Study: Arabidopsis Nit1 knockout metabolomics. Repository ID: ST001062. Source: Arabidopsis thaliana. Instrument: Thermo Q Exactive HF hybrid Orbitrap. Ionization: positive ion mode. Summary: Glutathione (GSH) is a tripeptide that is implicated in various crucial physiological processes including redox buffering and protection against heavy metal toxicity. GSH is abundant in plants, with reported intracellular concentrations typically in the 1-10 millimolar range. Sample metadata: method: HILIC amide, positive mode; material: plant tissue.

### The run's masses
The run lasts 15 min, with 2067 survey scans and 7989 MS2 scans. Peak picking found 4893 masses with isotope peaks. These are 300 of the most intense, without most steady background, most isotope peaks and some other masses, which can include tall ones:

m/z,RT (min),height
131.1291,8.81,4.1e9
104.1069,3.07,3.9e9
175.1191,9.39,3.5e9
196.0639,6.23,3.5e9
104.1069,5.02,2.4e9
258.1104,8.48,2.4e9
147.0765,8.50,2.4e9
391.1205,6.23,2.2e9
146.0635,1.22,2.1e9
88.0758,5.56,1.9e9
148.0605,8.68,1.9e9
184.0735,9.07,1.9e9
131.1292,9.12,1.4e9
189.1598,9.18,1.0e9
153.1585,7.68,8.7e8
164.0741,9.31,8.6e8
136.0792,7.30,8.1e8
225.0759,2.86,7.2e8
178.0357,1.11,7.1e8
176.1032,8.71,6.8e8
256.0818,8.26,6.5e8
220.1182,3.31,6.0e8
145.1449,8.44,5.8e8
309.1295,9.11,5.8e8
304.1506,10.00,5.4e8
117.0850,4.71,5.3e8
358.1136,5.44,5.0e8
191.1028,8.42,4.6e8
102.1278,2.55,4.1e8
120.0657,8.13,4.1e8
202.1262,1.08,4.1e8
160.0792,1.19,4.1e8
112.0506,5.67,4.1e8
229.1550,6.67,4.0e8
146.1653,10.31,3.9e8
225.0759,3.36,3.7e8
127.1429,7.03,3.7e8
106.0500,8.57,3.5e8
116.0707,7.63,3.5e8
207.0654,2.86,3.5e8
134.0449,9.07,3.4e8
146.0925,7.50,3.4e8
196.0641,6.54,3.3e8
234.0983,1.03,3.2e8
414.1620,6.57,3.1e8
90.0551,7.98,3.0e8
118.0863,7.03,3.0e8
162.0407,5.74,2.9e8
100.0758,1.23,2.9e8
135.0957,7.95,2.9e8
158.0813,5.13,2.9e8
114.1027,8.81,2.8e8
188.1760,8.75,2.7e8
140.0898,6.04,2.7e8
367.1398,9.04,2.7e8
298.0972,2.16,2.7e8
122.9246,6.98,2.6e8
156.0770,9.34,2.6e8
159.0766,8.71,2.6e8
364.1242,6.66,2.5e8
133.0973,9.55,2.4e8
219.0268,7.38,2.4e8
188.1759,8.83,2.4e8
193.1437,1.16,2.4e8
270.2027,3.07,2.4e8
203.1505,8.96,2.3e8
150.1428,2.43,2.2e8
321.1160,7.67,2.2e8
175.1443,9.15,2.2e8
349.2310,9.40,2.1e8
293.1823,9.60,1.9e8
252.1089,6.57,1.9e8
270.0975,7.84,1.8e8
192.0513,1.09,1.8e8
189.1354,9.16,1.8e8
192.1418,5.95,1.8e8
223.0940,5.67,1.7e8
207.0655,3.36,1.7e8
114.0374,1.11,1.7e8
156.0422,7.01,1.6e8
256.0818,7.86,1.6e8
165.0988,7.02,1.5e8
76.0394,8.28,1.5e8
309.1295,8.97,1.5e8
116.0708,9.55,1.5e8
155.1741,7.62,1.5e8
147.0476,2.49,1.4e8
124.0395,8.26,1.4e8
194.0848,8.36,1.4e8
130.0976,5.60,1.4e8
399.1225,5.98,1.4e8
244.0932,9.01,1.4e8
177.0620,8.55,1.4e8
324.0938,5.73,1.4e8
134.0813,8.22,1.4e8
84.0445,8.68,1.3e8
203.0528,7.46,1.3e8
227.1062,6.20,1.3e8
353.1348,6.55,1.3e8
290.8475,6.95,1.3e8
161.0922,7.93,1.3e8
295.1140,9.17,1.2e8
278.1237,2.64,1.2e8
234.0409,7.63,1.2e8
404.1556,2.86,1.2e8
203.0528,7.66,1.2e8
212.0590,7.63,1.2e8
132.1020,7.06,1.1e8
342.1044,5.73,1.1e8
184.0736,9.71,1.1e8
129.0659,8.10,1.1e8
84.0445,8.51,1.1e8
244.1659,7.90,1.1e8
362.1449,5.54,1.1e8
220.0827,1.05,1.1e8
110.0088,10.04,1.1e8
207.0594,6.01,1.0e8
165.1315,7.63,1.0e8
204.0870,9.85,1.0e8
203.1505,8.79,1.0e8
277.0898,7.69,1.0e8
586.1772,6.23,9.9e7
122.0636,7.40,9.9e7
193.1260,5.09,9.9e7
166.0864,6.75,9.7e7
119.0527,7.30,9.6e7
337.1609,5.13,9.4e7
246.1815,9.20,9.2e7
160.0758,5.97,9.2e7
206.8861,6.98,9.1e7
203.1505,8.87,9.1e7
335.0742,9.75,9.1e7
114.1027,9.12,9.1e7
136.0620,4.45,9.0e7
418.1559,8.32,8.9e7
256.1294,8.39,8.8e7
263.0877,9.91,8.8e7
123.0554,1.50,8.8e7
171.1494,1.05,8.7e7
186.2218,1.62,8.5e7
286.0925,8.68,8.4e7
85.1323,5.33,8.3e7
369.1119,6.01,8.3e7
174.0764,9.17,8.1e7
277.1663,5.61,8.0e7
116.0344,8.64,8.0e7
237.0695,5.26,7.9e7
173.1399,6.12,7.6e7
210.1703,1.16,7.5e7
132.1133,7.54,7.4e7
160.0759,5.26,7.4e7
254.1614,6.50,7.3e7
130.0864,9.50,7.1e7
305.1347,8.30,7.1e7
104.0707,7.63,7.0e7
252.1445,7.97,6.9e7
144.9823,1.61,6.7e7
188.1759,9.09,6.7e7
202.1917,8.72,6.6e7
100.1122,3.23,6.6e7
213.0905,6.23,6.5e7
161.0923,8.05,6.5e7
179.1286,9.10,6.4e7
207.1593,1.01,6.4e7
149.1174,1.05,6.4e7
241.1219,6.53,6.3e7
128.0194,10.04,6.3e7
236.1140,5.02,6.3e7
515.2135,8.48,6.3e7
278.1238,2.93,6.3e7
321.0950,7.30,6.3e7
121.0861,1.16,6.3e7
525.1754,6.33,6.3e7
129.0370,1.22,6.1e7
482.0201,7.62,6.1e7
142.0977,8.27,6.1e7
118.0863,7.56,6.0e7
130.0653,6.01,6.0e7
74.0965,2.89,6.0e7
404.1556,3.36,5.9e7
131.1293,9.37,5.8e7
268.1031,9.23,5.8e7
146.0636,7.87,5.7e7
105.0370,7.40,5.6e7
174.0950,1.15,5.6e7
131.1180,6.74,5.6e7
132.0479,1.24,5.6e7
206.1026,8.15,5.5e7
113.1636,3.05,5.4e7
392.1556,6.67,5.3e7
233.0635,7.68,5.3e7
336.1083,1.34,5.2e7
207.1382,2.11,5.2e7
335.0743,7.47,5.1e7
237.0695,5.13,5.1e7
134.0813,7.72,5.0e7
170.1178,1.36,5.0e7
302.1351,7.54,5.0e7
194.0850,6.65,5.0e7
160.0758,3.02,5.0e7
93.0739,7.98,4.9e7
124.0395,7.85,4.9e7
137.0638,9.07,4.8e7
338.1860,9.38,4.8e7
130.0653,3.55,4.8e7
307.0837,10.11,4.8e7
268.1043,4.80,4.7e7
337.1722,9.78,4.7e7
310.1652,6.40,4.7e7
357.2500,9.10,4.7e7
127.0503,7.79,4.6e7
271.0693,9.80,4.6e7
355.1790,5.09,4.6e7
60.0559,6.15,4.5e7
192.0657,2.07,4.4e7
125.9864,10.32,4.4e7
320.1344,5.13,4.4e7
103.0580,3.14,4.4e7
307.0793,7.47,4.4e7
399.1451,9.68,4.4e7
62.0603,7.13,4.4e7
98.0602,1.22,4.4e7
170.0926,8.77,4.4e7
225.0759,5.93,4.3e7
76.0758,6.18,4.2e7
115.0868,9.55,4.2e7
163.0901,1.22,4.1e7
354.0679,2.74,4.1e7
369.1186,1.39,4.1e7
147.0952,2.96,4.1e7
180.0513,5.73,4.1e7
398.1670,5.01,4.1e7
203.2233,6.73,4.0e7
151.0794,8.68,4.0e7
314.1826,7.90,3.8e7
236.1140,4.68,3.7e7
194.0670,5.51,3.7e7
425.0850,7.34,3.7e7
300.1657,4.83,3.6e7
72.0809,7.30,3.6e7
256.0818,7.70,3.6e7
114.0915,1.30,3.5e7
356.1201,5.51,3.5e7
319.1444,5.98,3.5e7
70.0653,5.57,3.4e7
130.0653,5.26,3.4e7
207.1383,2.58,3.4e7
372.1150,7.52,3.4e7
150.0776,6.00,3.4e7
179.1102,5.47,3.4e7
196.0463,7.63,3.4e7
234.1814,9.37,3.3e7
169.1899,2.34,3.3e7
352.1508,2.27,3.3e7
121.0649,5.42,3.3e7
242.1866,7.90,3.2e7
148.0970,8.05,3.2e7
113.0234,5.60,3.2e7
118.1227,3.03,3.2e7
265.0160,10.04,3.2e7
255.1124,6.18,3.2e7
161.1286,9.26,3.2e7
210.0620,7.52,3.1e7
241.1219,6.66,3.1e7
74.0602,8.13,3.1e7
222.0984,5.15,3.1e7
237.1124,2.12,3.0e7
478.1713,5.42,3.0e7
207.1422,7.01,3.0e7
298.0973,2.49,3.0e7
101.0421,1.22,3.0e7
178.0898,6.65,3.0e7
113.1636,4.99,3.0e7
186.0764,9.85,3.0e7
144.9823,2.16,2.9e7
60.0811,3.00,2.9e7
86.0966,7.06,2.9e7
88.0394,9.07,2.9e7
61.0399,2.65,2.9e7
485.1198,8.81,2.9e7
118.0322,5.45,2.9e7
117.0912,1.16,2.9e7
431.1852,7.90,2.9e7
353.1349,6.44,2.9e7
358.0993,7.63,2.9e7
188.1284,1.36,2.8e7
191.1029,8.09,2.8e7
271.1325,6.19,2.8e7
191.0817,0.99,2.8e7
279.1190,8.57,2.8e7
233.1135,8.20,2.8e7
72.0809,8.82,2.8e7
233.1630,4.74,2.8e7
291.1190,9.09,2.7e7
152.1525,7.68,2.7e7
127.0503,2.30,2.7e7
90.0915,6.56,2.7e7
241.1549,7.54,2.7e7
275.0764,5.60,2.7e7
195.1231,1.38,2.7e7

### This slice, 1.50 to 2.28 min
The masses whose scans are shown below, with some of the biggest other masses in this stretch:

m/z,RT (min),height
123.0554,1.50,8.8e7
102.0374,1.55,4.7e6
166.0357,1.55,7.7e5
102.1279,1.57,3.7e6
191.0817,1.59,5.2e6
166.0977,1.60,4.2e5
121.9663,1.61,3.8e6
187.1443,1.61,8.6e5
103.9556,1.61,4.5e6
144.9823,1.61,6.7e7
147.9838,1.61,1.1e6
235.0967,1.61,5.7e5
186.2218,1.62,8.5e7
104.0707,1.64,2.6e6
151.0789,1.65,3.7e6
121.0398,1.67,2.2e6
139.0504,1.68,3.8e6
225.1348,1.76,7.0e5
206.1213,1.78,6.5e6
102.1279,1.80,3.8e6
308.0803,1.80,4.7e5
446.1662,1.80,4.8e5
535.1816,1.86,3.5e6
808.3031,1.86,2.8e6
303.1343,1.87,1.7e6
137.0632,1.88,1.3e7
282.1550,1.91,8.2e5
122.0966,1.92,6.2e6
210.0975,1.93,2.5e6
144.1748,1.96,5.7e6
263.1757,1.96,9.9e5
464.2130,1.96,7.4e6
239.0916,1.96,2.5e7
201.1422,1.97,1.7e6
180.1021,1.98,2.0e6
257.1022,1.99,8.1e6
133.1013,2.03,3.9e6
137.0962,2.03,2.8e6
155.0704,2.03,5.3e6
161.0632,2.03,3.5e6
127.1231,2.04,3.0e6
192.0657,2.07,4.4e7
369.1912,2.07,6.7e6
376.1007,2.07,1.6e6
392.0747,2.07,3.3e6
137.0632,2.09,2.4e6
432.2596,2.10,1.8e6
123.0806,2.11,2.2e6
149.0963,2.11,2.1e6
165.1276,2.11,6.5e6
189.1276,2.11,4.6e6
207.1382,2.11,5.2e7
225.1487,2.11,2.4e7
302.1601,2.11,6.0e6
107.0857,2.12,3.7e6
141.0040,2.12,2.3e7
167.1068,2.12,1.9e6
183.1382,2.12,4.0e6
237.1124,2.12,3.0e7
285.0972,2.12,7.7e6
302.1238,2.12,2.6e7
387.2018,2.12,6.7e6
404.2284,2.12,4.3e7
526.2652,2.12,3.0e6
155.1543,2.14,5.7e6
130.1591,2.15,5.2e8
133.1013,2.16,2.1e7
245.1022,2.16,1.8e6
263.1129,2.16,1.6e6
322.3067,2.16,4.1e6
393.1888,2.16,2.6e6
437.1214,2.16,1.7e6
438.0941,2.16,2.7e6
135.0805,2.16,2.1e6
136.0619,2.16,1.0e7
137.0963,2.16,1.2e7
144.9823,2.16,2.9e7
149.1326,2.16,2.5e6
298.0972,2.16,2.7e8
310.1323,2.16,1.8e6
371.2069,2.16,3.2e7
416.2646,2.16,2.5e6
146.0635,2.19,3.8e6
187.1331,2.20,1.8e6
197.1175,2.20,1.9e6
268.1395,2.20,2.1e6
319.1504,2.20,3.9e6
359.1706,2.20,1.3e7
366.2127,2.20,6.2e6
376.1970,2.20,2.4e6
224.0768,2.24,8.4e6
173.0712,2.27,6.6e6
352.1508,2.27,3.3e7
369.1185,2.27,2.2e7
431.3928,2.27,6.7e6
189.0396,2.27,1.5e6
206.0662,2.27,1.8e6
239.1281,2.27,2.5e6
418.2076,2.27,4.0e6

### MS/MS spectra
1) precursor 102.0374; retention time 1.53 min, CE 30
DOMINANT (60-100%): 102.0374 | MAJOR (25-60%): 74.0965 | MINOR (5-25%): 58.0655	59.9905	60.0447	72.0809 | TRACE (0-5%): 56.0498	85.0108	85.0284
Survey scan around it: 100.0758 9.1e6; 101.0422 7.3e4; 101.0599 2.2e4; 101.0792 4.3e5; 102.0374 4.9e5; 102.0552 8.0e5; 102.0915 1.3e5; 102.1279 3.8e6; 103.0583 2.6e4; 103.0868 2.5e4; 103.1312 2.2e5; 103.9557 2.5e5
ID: Ion C4H8NS+, likely [M+H]+ of C4H7NS; structure open. The spectrum may be mixed.

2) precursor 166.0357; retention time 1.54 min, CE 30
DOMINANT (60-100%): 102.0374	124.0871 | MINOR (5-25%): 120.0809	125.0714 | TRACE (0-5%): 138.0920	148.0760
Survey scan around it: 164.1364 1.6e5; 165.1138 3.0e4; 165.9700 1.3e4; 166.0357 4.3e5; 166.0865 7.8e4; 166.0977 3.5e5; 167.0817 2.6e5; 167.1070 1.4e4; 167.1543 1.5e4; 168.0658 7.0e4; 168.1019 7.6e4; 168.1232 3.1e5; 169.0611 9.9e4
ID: Tentative composition C5H12NOS2+. The spectrum may be mixed.

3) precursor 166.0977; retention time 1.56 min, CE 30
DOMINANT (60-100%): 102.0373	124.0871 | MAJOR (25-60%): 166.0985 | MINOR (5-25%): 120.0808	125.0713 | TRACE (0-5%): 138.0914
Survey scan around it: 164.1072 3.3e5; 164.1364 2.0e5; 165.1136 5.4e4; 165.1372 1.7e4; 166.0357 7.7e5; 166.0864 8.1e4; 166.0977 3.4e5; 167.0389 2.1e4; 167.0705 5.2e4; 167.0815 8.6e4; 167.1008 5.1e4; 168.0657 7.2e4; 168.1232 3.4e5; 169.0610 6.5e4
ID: Ion C8H12N3O+, likely [M+H]+ of C8H11N3O; structure open. The spectrum may be mixed.

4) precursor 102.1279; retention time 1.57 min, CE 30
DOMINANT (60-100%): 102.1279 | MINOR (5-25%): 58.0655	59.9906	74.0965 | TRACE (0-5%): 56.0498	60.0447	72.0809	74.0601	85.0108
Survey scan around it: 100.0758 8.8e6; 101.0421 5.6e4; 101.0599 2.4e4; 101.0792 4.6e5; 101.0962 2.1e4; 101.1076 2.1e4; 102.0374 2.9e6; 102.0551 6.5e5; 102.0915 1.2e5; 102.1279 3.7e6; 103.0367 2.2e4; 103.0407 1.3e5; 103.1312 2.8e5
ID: Ion C6H16N+, likely [M+H]+ of C6H15N; structure open. Estimated probability 0.87. The spectrum may be mixed.
Peak formulas, by exact mass:
58.0655 C3H8N+
72.0809 C4H10N+
74.0965 C4H12N+
102.1279 precursor
Structure candidates for C6H15N [M+H]+, most likely first:
Triethylamine, CCN(CC)CC (0.43)
something else (0.57)

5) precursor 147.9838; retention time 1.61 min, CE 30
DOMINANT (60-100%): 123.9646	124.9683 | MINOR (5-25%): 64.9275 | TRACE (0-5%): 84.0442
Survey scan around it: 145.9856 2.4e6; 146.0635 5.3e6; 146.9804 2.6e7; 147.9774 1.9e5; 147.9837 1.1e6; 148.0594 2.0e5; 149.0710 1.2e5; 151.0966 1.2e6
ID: Reads as inorganic or metal-containing ion. Estimated probability 0.80.

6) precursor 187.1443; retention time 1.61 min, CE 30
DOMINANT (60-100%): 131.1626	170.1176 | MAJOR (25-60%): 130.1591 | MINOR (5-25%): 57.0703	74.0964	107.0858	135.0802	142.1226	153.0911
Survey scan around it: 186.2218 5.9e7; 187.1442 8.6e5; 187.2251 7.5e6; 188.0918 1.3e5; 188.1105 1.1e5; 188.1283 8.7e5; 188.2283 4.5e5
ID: Tentative composition C9H19N2O2+. The spectrum may be mixed.

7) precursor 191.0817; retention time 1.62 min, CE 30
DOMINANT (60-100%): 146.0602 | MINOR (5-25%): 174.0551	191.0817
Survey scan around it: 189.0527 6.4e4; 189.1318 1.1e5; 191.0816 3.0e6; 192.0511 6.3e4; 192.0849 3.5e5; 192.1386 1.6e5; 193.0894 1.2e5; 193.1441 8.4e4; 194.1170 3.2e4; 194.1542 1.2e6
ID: The ion is C10H11N2O2+. Estimated probability 1.00. Likely class: Indoles and derivatives.
Peak formulas, by exact mass:
146.0602 C9H8NO+
174.0551 C10H8NO2+
191.0817 precursor

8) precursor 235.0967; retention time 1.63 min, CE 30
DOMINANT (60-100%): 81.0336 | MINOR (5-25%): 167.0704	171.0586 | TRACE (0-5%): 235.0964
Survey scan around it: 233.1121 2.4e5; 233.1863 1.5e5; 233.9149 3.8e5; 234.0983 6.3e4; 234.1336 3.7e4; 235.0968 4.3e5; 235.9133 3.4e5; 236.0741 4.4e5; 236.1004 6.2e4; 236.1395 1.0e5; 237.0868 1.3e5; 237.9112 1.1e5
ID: The ion is C13H15O4+. Estimated probability 1.00.
Peak formulas, by exact mass:
81.0336 C5H5O+
167.0704 C9H11O3+
235.0964 precursor

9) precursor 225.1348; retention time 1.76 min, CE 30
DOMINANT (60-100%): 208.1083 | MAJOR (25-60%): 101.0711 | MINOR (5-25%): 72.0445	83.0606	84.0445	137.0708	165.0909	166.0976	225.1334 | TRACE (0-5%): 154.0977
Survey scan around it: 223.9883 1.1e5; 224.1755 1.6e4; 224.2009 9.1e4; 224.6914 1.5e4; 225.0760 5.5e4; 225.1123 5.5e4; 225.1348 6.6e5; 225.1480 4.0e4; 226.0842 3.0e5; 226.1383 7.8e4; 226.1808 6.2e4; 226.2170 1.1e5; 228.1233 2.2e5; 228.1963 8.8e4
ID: Ion C10H17N4O2+, likely [M+H]+ of C10H16N4O2; structure open. Estimated probability 0.88.
Peak formulas, by exact mass:
72.0445 C3H6NO+
83.0606 C4H7N2+
84.0445 C4H6NO+
101.0711 C4H9N2O+
137.0708 C7H9N2O+
154.0977 C7H12N3O+
166.0976 C8H12N3O+
208.1083 C10H14N3O2+
225.1334 precursor

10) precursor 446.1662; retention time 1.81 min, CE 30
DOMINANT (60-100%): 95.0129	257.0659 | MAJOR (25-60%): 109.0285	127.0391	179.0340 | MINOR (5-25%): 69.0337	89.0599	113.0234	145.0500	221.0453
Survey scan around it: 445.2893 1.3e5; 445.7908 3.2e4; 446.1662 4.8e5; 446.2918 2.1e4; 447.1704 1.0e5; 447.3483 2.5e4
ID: Ion C19H28NO11+, likely [M+NH4]+ of C19H24O11; structure open. Estimated probability 0.98.
Peak formulas, by exact mass:
69.0337 C4H5O+
89.0599 C4H9O2+
95.0129 C5H3O2+
109.0285 C6H5O2+
113.0234 C5H5O3+
127.0391 C6H7O3+
145.0500 C6H9O4+
179.0340 C9H7O4+
221.0453 C11H9O5+
257.0659 C11H13O7+

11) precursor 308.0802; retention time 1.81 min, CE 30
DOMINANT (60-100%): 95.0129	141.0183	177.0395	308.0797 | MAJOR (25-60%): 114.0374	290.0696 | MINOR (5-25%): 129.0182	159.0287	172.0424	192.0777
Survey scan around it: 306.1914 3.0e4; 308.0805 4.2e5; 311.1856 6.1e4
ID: Tentative composition C11H18NO7S+. Estimated probability 0.51.
Peak formulas, by exact mass:
95.0129 C5H3O2+
114.0374 C5H8NS+
129.0182 C5H5O4+
141.0183 C6H5O4+
159.0287 C6H7O5+
172.0424 C7H10NO2S+
177.0395 C6H9O6+
290.0696 C11H16NO6S+
308.0797 precursor

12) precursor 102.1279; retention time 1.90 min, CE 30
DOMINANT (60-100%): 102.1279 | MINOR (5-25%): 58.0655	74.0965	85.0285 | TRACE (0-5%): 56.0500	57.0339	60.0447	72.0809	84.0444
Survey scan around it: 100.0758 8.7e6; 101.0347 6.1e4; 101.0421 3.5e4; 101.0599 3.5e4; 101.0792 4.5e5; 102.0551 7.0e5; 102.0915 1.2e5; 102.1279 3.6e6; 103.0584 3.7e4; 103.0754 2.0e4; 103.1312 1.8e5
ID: Likely Triethylamine, CCN(CC)CC (C6H15N, [M+H]+). Estimated probability 0.70. Likely class: Organonitrogen compounds.
Peak formulas, by exact mass:
58.0655 C3H8N+
72.0809 C4H10N+
74.0965 C4H12N+
102.1279 precursor
Structure candidates for C6H15N [M+H]+, most likely first:
Triethylamine, CCN(CC)CC (0.70)
hexylamine, CCCCCCN (0.05)
something else (0.25)

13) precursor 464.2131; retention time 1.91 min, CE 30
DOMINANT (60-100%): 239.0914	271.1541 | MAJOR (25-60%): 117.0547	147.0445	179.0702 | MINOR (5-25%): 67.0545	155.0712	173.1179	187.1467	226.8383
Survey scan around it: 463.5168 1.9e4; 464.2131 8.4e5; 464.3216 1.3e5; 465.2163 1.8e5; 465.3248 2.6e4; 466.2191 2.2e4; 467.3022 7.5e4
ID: Tentative composition C20H34NO11+. Estimated probability 0.66.
Peak formulas, by exact mass:
67.0545 C5H7+
117.0547 C5H9O3+
147.0445 C9H7O2+
155.0712 C8H11O3+
173.1179 C9H17O3+
179.0702 C10H11O3+
239.0914 C12H15O5+
271.1541 C14H23O5+

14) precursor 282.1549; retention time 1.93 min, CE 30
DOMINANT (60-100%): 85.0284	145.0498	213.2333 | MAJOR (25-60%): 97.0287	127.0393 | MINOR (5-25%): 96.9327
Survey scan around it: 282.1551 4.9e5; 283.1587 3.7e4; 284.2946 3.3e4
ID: Tentative composition C11H24NO7+. Estimated probability 0.51.
Peak formulas, by exact mass:
85.0284 C4H5O2+
97.0287 C5H5O2+
127.0393 C6H7O3+
145.0498 C6H9O4+

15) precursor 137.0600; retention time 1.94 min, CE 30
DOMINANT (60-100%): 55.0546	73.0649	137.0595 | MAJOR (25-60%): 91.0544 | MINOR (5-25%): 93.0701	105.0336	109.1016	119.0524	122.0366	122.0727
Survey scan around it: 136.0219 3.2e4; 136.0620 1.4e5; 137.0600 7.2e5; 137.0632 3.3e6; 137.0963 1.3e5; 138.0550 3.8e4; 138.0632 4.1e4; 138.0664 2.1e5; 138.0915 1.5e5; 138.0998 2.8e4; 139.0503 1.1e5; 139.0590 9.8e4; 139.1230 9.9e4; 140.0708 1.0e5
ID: Ion C8H9O2+, likely [M+H]+ of C8H8O2; structure open. Estimated probability 0.80. The spectrum may be mixed.
Peak formulas, by exact mass:
55.0546 C4H7+
91.0544 C7H7+
93.0701 C7H9+
105.0336 C7H5O+
137.0595 precursor
Structure candidates for C8H8O2 [M+H]+, most likely first:
Methyl benzoate, COC(=O)c1ccccc1 (0.38)
Phenylacetic acid, O=C(O)Cc1ccccc1 (0.10)
something else (0.52)

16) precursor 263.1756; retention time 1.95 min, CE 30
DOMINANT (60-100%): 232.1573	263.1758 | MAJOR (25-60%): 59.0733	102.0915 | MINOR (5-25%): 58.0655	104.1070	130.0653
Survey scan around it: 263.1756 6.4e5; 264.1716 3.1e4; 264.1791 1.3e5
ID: Ion C15H23N2O2+, likely [M]+ of C15H23N2O2; structure open. Estimated probability 0.76. Likely class: Indoles and derivatives.
Peak formulas, by exact mass:
58.0655 C3H8N+
102.0915 C5H12NO+
104.1070 C5H14NO+
130.0653 C9H8N+
232.1573 C14H20N2O+•
263.1758 precursor
Structure candidates for C15H23N2O2 [M]+, most likely first:
COn1cc(CC(O)C[N+](C)(C)C)c2ccccc21 (in silico) (0.15)
COn1cc(COCC[N+](C)(C)C)c2ccccc21 (in silico) (0.04)
something else (0.81)

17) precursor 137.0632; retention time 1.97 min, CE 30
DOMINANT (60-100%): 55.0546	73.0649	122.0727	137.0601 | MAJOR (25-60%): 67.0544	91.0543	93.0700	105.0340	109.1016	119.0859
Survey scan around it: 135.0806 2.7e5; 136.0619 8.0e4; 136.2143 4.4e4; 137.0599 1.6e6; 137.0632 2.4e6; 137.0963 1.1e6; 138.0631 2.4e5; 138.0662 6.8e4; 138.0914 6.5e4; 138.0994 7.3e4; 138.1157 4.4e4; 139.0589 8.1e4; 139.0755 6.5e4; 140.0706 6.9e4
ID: Low-mass fragments fit 73.0649 C4H9O+. Formula: undetermined. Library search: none. The spectrum may be mixed.

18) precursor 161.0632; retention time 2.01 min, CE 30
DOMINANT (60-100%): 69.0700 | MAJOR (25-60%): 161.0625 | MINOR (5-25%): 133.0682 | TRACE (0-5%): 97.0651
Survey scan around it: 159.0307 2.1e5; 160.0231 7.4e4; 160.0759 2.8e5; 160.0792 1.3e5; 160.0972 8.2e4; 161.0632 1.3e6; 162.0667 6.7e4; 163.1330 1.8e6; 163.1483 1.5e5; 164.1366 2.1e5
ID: Tentative composition C7H13O2S+. Estimated probability 0.67.
Peak formulas, by exact mass:
69.0700 C5H9+
133.0682 C6H13OS+
161.0625 precursor

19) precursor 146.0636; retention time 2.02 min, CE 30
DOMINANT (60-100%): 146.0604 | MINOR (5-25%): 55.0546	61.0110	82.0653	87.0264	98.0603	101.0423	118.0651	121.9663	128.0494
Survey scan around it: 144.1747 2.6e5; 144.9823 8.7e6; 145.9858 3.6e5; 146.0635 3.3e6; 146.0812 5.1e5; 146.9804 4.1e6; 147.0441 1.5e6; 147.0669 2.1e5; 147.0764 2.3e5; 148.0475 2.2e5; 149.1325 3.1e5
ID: Mass differences fit CH3NO to 101.0423, CH4S to 98.0603. Low-mass fragments fit 98.0603 C5H8NO+, 82.0653 C5H8N+, 55.0546 C4H7+. Formula: undetermined. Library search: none.

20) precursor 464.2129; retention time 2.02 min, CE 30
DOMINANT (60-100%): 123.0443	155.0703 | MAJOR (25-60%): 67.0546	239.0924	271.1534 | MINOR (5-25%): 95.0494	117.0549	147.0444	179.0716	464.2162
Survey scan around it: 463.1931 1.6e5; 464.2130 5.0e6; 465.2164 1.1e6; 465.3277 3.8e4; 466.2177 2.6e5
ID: Tentative composition C20H34NO11+. Estimated probability 0.75.
Peak formulas, by exact mass:
67.0546 C5H7+
95.0494 C6H7O+
117.0549 C5H9O3+
123.0443 C7H7O2+
147.0444 C9H7O2+
155.0703 C8H11O3+
239.0924 C12H15O5+
271.1534 C14H23O5+
464.2162 precursor

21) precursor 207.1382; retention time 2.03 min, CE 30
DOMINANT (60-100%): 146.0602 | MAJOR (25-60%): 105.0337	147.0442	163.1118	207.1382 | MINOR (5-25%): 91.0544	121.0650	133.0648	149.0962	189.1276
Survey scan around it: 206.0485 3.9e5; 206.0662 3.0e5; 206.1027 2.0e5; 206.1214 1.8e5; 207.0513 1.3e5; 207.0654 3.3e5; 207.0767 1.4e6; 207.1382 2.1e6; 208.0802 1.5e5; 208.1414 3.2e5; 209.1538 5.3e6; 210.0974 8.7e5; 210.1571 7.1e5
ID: The ion is C13H19O2+. Estimated probability 0.99.
Peak formulas, by exact mass:
91.0544 C7H7+
105.0337 C7H5O+
121.0650 C8H9O+
133.0648 C9H9O+
149.0962 C10H13O+
163.1118 C11H15O+
189.1276 C13H17O+
207.1382 precursor

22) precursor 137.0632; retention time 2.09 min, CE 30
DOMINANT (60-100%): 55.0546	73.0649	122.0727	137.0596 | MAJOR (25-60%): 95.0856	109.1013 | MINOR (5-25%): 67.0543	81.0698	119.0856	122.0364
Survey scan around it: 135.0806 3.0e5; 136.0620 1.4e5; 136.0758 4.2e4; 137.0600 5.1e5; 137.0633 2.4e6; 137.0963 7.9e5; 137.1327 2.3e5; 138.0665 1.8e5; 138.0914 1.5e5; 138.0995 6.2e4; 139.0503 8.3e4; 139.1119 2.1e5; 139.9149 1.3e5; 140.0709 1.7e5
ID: Low-mass fragments fit 73.0649 C4H9O+. Formula: undetermined. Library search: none.

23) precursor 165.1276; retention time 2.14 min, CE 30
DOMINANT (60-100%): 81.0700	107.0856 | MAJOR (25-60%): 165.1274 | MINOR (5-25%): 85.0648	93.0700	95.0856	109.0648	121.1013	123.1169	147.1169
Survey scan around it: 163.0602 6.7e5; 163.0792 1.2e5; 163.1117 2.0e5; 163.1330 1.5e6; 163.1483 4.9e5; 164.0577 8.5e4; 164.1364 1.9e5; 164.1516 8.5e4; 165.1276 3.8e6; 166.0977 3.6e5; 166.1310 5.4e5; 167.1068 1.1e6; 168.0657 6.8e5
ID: The ion is C11H17O+. Estimated probability 1.00.
Peak formulas, by exact mass:
81.0700 C6H9+
85.0648 C5H9O+
93.0700 C7H9+
95.0856 C7H11+
107.0856 C8H11+
109.0648 C7H9O+
121.1013 C9H13+
123.1169 C9H15+
147.1169 C11H15+
165.1274 precursor

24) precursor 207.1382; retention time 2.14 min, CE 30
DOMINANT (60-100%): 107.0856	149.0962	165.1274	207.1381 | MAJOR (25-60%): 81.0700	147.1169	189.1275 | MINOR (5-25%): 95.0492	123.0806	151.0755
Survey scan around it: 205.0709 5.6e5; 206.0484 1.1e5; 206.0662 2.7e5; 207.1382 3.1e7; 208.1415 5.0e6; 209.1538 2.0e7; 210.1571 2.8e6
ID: The ion is C13H19O2+. Estimated probability 0.98.
Peak formulas, by exact mass:
81.0700 C6H9+
95.0492 C6H7O+
107.0856 C8H11+
123.0806 C8H11O+
147.1169 C11H15+
149.0962 C10H13O+
151.0755 C9H11O2+
165.1274 C11H17O+
189.1275 C13H17O+
207.1381 precursor

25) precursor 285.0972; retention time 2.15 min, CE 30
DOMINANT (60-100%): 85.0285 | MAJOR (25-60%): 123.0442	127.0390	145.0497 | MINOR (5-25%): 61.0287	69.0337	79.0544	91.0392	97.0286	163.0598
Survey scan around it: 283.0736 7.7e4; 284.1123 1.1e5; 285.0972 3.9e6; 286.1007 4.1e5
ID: Tentatively Benzoyl-beta-D-glucoside, O=C(OC1OC(CO)C(O)C(O)C1O)c1ccccc1 or a related isomer (C13H16O7, [M+H]+). Estimated probability 0.64.
Peak formulas, by exact mass:
61.0287 C2H5O2+
69.0337 C4H5O+
79.0544 C6H7+
85.0285 C4H5O2+
91.0392 C3H7O3+
97.0286 C5H5O2+
123.0442 C7H7O2+
127.0390 C6H7O3+
145.0497 C6H9O4+
163.0598 C6H11O5+

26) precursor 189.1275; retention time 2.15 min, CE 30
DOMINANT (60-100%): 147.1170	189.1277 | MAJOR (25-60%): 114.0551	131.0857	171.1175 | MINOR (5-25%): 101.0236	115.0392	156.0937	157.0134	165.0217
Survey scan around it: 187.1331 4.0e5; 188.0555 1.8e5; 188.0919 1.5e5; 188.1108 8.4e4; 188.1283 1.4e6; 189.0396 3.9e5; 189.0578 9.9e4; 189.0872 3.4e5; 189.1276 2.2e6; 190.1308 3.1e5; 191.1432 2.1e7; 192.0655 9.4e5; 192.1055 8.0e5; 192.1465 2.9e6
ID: The ion is C13H17O+. Estimated probability 0.96.
Peak formulas, by exact mass:
131.0857 C10H11+
147.1170 C11H15+
156.0937 C12H12+•
171.1175 C13H15+
189.1277 precursor

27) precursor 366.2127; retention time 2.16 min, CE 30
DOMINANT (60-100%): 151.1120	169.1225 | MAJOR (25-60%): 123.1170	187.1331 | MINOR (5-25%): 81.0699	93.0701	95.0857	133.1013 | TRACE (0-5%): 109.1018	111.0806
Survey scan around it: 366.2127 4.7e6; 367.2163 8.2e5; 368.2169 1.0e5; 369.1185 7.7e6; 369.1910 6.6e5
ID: Ion C16H32NO8+, likely [M+NH4]+ of C16H28O8; structure open. Estimated probability 0.99.
Peak formulas, by exact mass:
81.0699 C6H9+
93.0701 C7H9+
95.0857 C7H11+
111.0806 C7H11O+
123.1170 C9H15+
133.1013 C10H13+
151.1120 C10H15O+
169.1225 C10H17O2+
187.1331 C10H19O3+

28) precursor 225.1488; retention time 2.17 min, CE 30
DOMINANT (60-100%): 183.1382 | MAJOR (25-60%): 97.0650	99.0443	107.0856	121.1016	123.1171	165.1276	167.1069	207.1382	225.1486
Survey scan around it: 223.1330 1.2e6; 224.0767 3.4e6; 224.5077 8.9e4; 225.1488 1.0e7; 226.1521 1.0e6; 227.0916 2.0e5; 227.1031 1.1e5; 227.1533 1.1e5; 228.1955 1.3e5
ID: The ion is C13H21O3+. Estimated probability 1.00.
Peak formulas, by exact mass:
97.0650 C6H9O+
99.0443 C5H7O2+
107.0856 C8H11+
121.1016 C9H13+
123.1171 C9H15+
165.1276 C11H17O+
167.1069 C10H15O2+
183.1382 C11H19O2+
207.1382 C13H19O2+
225.1486 precursor

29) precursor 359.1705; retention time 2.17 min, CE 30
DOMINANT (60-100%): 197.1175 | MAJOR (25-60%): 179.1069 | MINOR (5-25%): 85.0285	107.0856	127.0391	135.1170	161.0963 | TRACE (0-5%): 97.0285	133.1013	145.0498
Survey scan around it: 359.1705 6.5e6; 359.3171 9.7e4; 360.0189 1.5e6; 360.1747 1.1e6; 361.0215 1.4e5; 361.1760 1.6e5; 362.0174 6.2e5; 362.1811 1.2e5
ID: Tentatively CC1(C)CC(OC2OC(CO)C(O)C(O)C2O)CC2(C)OC(=O)C=C12 or a related isomer (C17H26O8, [M+H]+). Estimated probability 0.62.
Peak formulas, by exact mass:
85.0285 C4H5O2+
107.0856 C8H11+
127.0391 C6H7O3+
133.1013 C10H13+
135.1170 C10H15+
161.0963 C11H13O+
179.1069 C11H15O2+
197.1175 C11H17O3+

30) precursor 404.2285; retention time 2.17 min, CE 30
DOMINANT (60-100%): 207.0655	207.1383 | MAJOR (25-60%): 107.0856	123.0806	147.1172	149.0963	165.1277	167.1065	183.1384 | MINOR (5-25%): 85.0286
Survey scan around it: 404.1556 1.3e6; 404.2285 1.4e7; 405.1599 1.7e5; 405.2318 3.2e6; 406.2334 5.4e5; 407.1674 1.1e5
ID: Ion C19H34NO8+, likely [M+NH4]+ of C19H30O8; structure open. Estimated probability 0.99.
Peak formulas, by exact mass:
85.0286 C4H5O2+
107.0856 C8H11+
123.0806 C8H11O+
147.1172 C11H15+
149.0963 C10H13O+
165.1277 C11H17O+
167.1065 C10H15O2+
183.1384 C11H19O2+
207.0655 C11H11O4+
207.1383 C13H19O2+
Structure candidates for C19H30O8 [M+NH4]+, most likely first:
CC(=O)C=CC12OC1(C)CC(OC1OC(CO)C(O)C(O)C1O)CC2(C)C (0.09)
Sonchuionoside C, CC(=O)C=CC1=C(C)C(O)C(OC2OC(CO)C(O)C(O)C2O)CC1(C)C (0.03)
something else (0.88)

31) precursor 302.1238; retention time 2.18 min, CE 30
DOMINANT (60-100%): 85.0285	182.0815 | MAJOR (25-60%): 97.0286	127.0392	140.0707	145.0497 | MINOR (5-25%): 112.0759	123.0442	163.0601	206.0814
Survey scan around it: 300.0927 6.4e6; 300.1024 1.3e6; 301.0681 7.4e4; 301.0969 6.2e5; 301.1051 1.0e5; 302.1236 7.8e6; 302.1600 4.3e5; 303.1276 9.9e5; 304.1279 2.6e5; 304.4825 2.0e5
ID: Appears at about the same time as scan 25, and together they fit one molecule, C13H16O7, as [M+H]+ there and [M+NH4]+ here. So this ion is probably C13H20NO7+.
Peak formulas, by exact mass:
85.0285 C4H5O2+
97.0286 C5H5O2+
112.0759 C6H10NO+
123.0442 C7H7O2+
127.0392 C6H7O3+
140.0707 C7H10NO2+
145.0497 C6H9O4+
163.0601 C6H11O5+
182.0815 C9H12NO3+
206.0814 C11H12NO3+

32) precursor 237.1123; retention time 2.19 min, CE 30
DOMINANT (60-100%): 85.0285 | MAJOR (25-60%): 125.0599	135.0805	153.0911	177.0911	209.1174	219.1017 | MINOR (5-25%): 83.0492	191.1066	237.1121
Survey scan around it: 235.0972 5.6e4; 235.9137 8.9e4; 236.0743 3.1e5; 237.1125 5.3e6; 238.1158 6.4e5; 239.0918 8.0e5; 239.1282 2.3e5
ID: Ion C13H17O4+, likely [M+H]+ of C13H16O4; structure open. Estimated probability 0.81.
Peak formulas, by exact mass:
83.0492 C5H7O+
85.0285 C4H5O2+
125.0599 C7H9O2+
135.0805 C9H11O+
153.0911 C9H13O2+
177.0911 C11H13O2+
191.1066 C12H15O2+
209.1174 C12H17O3+
219.1017 C13H15O3+
237.1121 precursor
Structure candidates for C13H16O4 [M+H]+, most likely first:
CC1(C)CC(=O)C2=C(C1)OC1OC(=O)CC21C (0.08)
CC1(C)CC(=O)C2=C(C1)OC1(C)OC(=O)CC21 (0.05)
something else (0.87)

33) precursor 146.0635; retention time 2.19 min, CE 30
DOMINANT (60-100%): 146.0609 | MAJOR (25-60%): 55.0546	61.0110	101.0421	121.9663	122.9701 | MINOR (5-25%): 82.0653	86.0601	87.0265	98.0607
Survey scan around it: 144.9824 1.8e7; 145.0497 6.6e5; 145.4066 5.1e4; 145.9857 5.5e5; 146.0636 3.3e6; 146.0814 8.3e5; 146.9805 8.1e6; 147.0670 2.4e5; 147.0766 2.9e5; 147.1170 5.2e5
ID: Mass differences fit CH3NO to 101.0421, CH4S to 98.0607. Low-mass fragments fit 86.0601 C4H8NO+, 82.0653 C5H8N+, 55.0546 C4H7+. Formula: undetermined. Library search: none.

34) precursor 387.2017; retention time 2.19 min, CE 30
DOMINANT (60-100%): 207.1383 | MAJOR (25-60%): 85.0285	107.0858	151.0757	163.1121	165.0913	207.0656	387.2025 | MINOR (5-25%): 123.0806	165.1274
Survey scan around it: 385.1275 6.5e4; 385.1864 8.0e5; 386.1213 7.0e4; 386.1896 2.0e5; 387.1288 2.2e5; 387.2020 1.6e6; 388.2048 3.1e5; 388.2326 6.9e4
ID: Ion C19H31O8+, likely [M+H]+ of C19H30O8; structure open. Estimated probability 0.83.
Peak formulas, by exact mass:
85.0285 C4H5O2+
107.0858 C8H11+
123.0806 C8H11O+
151.0757 C9H11O2+
163.1121 C11H15O+
165.0913 C10H13O2+
165.1274 C11H17O+
207.0656 C11H11O4+
207.1383 C13H19O2+
387.2025 precursor
Structure candidates for C19H30O8 [M+H]+, most likely first:
CC(=O)C=CC12OC1(C)CC(OC1OC(CO)C(O)C(O)C1O)CC2(C)C (0.17)
CC(=O)C=CC12OC(CC1(C)C)CC2(C)OC1OC(CO)C(O)C(O)C1O (0.04)
CC(=O)CCC1=C(C)C(=O)C(OC2OC(CO)C(O)C(O)C2O)CC1(C)C (0.03)
something else (0.76)

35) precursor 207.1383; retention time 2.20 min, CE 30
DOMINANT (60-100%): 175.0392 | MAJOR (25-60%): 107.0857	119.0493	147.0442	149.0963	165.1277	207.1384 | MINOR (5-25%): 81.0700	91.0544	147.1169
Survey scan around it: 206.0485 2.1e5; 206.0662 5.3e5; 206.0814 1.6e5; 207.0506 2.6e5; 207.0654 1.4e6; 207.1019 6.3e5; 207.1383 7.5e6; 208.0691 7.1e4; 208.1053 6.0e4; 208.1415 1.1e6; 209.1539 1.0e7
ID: The ion is C13H19O2+. Estimated probability 0.98.
Peak formulas, by exact mass:
81.0700 C6H9+
91.0544 C7H7+
107.0857 C8H11+
119.0493 C8H7O+
147.1169 C11H15+
149.0963 C10H13O+
165.1277 C11H17O+
207.1384 precursor
Structure candidates for C13H18O2 [M+H]+, most likely first:
3,5,5-trimethyl-4-[(E)-3-oxobut-1-enyl]cyclohex-2-en-1-one, CC(=O)C=CC1C(C)=CC(=O)CC1(C)C (0.08)
4-Oxo-b-ionone, CC(=O)C=CC1=C(C)C(=O)CCC1(C)C (0.03)
something else (0.89)

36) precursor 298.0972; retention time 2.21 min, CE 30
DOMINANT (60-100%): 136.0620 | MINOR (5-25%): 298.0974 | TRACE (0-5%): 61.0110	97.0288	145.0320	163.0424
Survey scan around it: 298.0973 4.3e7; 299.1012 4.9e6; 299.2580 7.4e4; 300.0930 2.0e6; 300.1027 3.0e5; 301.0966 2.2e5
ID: 5'-methylthioadenosine, C11H15N5O3S, [M+H]+, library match (level 2). SMILES CSCC1OC(n2cnc3c(N)ncnc32)C(O)C1O.
Peak formulas, by exact mass:
61.0110 C2H5S+
97.0288 C5H5O2+
136.0620 C5H6N5+ protonated adenine
145.0320 C6H9O2S+
163.0424 C6H11O3S+
298.0974 precursor

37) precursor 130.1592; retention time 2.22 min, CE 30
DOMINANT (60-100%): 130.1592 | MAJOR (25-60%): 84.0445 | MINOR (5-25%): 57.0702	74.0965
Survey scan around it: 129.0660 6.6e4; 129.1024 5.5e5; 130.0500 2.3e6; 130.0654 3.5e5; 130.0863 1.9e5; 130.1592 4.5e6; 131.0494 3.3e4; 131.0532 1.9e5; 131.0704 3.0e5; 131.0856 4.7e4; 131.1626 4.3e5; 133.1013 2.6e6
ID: The ion is C8H20N+.

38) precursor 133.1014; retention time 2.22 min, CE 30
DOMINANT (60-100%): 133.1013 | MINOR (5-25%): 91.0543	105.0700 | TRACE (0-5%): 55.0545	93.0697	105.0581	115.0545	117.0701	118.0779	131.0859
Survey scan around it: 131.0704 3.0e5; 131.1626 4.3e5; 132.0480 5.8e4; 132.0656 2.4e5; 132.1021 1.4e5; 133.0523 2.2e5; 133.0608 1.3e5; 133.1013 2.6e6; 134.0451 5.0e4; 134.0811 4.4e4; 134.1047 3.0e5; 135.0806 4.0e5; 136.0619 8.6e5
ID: The ion is C10H13+. Estimated probability 1.00.
Peak formulas, by exact mass:
91.0543 C7H7+
93.0697 C7H9+
105.0700 C8H9+
117.0701 C9H9+
118.0779 C9H10+•
133.1013 precursor

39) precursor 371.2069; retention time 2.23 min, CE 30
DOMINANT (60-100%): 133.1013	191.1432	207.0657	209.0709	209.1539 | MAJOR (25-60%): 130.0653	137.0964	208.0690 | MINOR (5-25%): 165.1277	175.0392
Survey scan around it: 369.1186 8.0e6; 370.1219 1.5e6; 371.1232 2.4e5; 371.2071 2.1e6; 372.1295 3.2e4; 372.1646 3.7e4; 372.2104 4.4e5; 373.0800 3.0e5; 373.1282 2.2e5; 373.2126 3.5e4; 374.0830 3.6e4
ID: Ion C19H31O7+, likely [M+H]+ of C19H30O7; structure open. Estimated probability 0.80.
Peak formulas, by exact mass:
133.1013 C10H13+
137.0964 C9H13O+
165.1277 C11H17O+
175.0392 C10H7O3+
191.1432 C13H19O+
209.1539 C13H21O2+

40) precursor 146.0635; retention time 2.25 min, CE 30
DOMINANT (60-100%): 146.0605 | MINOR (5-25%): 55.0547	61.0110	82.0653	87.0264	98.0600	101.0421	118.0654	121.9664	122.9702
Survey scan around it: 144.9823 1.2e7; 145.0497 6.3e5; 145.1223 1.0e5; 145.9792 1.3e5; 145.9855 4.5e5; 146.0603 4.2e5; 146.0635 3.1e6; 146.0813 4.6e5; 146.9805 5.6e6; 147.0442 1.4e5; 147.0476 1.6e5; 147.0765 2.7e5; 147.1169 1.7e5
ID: Mass differences fit CH3NO to 101.0421, CH4S to 98.0600. Low-mass fragments fit 98.0600 C5H8NO+, 82.0653 C5H8N+, 55.0547 C4H7+. Formula: undetermined. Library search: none.

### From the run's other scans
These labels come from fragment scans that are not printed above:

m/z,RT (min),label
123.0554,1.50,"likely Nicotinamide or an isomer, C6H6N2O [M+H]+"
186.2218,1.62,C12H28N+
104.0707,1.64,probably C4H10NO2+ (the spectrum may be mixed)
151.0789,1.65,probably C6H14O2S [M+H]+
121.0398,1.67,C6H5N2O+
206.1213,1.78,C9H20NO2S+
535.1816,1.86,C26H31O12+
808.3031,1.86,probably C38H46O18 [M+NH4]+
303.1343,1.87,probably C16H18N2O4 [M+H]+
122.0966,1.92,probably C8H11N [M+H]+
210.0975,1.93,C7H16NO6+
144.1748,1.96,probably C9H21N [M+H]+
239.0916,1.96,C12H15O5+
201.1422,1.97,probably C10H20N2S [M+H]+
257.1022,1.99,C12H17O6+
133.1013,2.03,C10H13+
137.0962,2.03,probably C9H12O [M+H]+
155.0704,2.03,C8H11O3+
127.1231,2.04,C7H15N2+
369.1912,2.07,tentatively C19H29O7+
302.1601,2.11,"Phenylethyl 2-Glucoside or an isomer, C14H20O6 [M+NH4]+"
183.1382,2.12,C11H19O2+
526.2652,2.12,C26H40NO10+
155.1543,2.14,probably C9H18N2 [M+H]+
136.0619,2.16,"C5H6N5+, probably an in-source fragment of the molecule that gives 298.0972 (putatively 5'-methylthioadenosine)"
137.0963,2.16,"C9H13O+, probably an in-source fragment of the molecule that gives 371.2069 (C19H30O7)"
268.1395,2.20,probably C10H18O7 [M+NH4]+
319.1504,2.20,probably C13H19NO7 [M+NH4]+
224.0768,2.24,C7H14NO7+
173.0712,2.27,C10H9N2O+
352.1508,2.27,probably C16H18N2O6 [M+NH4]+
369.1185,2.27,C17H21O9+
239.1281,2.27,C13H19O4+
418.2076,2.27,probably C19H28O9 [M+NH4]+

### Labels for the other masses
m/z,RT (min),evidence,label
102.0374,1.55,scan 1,probably C4H7NS [M+H]+ (the spectrum may be mixed)
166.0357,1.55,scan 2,tentatively C5H12NOS2+ (the spectrum may be mixed)
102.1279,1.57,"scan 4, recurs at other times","probably C6H15N [M+H]+ (the spectrum may be mixed) (perhaps background, or a peak's tail)"
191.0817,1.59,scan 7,C10H11N2O2+
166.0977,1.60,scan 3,probably C8H11N3O [M+H]+ (the spectrum may be mixed)
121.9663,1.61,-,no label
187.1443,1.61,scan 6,tentatively C9H19N2O2+ (the spectrum may be mixed)
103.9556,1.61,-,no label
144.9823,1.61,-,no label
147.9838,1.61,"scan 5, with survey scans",probably an isotope peak of 144.9823
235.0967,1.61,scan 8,C13H15O4+
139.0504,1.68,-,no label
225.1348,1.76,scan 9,probably C10H16N4O2 [M+H]+
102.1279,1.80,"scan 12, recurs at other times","likely Triethylamine, C6H15N [M+H]+, usually a lab contaminant (perhaps background, or a peak's tail)"
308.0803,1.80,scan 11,tentatively C11H18NO7S+
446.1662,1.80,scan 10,probably C19H24O11 [M+NH4]+
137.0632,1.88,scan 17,no label
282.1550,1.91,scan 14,tentatively C11H24NO7+
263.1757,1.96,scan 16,probably C15H23N2O2 [M]+
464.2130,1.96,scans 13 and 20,tentatively C20H34NO11+
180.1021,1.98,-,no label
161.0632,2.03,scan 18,tentatively C7H13O2S+
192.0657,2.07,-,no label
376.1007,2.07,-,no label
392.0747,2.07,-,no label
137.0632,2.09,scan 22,no label
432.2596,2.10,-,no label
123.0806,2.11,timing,probably an in-source fragment of the molecule that gives 387.2018 (C19H30O8)
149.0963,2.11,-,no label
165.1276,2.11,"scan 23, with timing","C11H17O+, probably an in-source fragment of the molecule that gives 387.2018 (C19H30O8)"
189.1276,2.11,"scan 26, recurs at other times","C13H17O+ (perhaps background, or a peak's tail)"
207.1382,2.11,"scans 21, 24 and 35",C13H19O2+
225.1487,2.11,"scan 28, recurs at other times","C13H21O3+ (perhaps background, or a peak's tail)"
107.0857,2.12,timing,probably an in-source fragment of the molecule that gives 387.2018 (C19H30O8)
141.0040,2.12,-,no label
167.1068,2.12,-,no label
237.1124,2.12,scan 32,probably C13H16O4 [M+H]+
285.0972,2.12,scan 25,"tentatively Benzoyl-beta-D-glucoside or an isomer, C13H16O7 [M+H]+"
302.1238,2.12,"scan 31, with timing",probably [M+NH4]+ of the molecule that gives 285.0972 (tentatively Benzoyl-beta-D-glucoside or an isomer)
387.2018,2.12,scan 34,probably C19H30O8 [M+H]+
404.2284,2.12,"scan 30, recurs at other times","probably C19H30O8 [M+NH4]+ (perhaps background, or a peak's tail)"
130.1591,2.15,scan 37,probably C8H20N+
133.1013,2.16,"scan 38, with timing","C10H13+, probably an in-source fragment of the molecule that gives 371.2069 (C19H30O7)"
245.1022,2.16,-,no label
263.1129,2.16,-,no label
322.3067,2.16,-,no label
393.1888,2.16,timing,probably [M+Na]+ of the molecule that gives 371.2069 (C19H30O7)
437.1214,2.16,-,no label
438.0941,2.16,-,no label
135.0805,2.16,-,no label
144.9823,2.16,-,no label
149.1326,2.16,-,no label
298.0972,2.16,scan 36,"putatively 5'-methylthioadenosine, C11H15N5O3S [M+H]+"
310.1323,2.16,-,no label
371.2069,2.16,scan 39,probably C19H30O7 [M+H]+
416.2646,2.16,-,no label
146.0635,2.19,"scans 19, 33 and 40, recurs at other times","no label (perhaps background, or a peak's tail)"
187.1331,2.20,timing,probably an in-source fragment of the molecule that gives 366.2127 (C16H28O8)
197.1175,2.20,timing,probably an in-source fragment of the molecule that gives 359.1706 (C17H26O8)
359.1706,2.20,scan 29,"tentatively CC1(C)CC(OC2OC(CO)C(O)C(O)C2O)CC2(C)OC(=O)C=C12 or an isomer, C17H26O8 [M+H]+"
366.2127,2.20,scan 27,probably C16H28O8 [M+NH4]+
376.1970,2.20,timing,probably [M+NH4]+ of the molecule that gives 359.1706 (C17H26O8)
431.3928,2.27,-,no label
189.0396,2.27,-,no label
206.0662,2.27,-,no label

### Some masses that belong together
- At 2.12 min, 2 masses probably come from one molecule, tentatively Benzoyl-beta-D-glucoside or an isomer (C13H16O7): 285.0972 [M+H]+ and 302.1238 [M+NH4]+.
- At 2.12 min, 4 masses probably come from one molecule, C19H30O8: 387.2018 [M+H]+, 107.0857 fragment, 123.0806 fragment and 165.1276 fragment.
- At 2.16 min, 2 masses probably come from one molecule, putatively 5'-methylthioadenosine (C11H15N5O3S): 298.0972 [M+H]+ and 136.0619 fragment.
- At 2.16 min, 4 masses probably come from one molecule, C19H30O7: 371.2069 [M+H]+, 393.1888 [M+Na]+, 133.1013 fragment and 137.0963 fragment.
- At 2.20 min, 3 masses probably come from one molecule, tentatively CC1(C)CC(OC2OC(CO)C(O)C(O)C2O)CC2(C)OC(=O)C=C12 or an isomer (C17H26O8): 359.1706 [M+H]+, 376.1970 [M+NH4]+ and 197.1175 fragment.
- At 2.20 min, 2 masses probably come from one molecule, C16H28O8: 366.2127 [M+NH4]+ and 187.1331 fragment.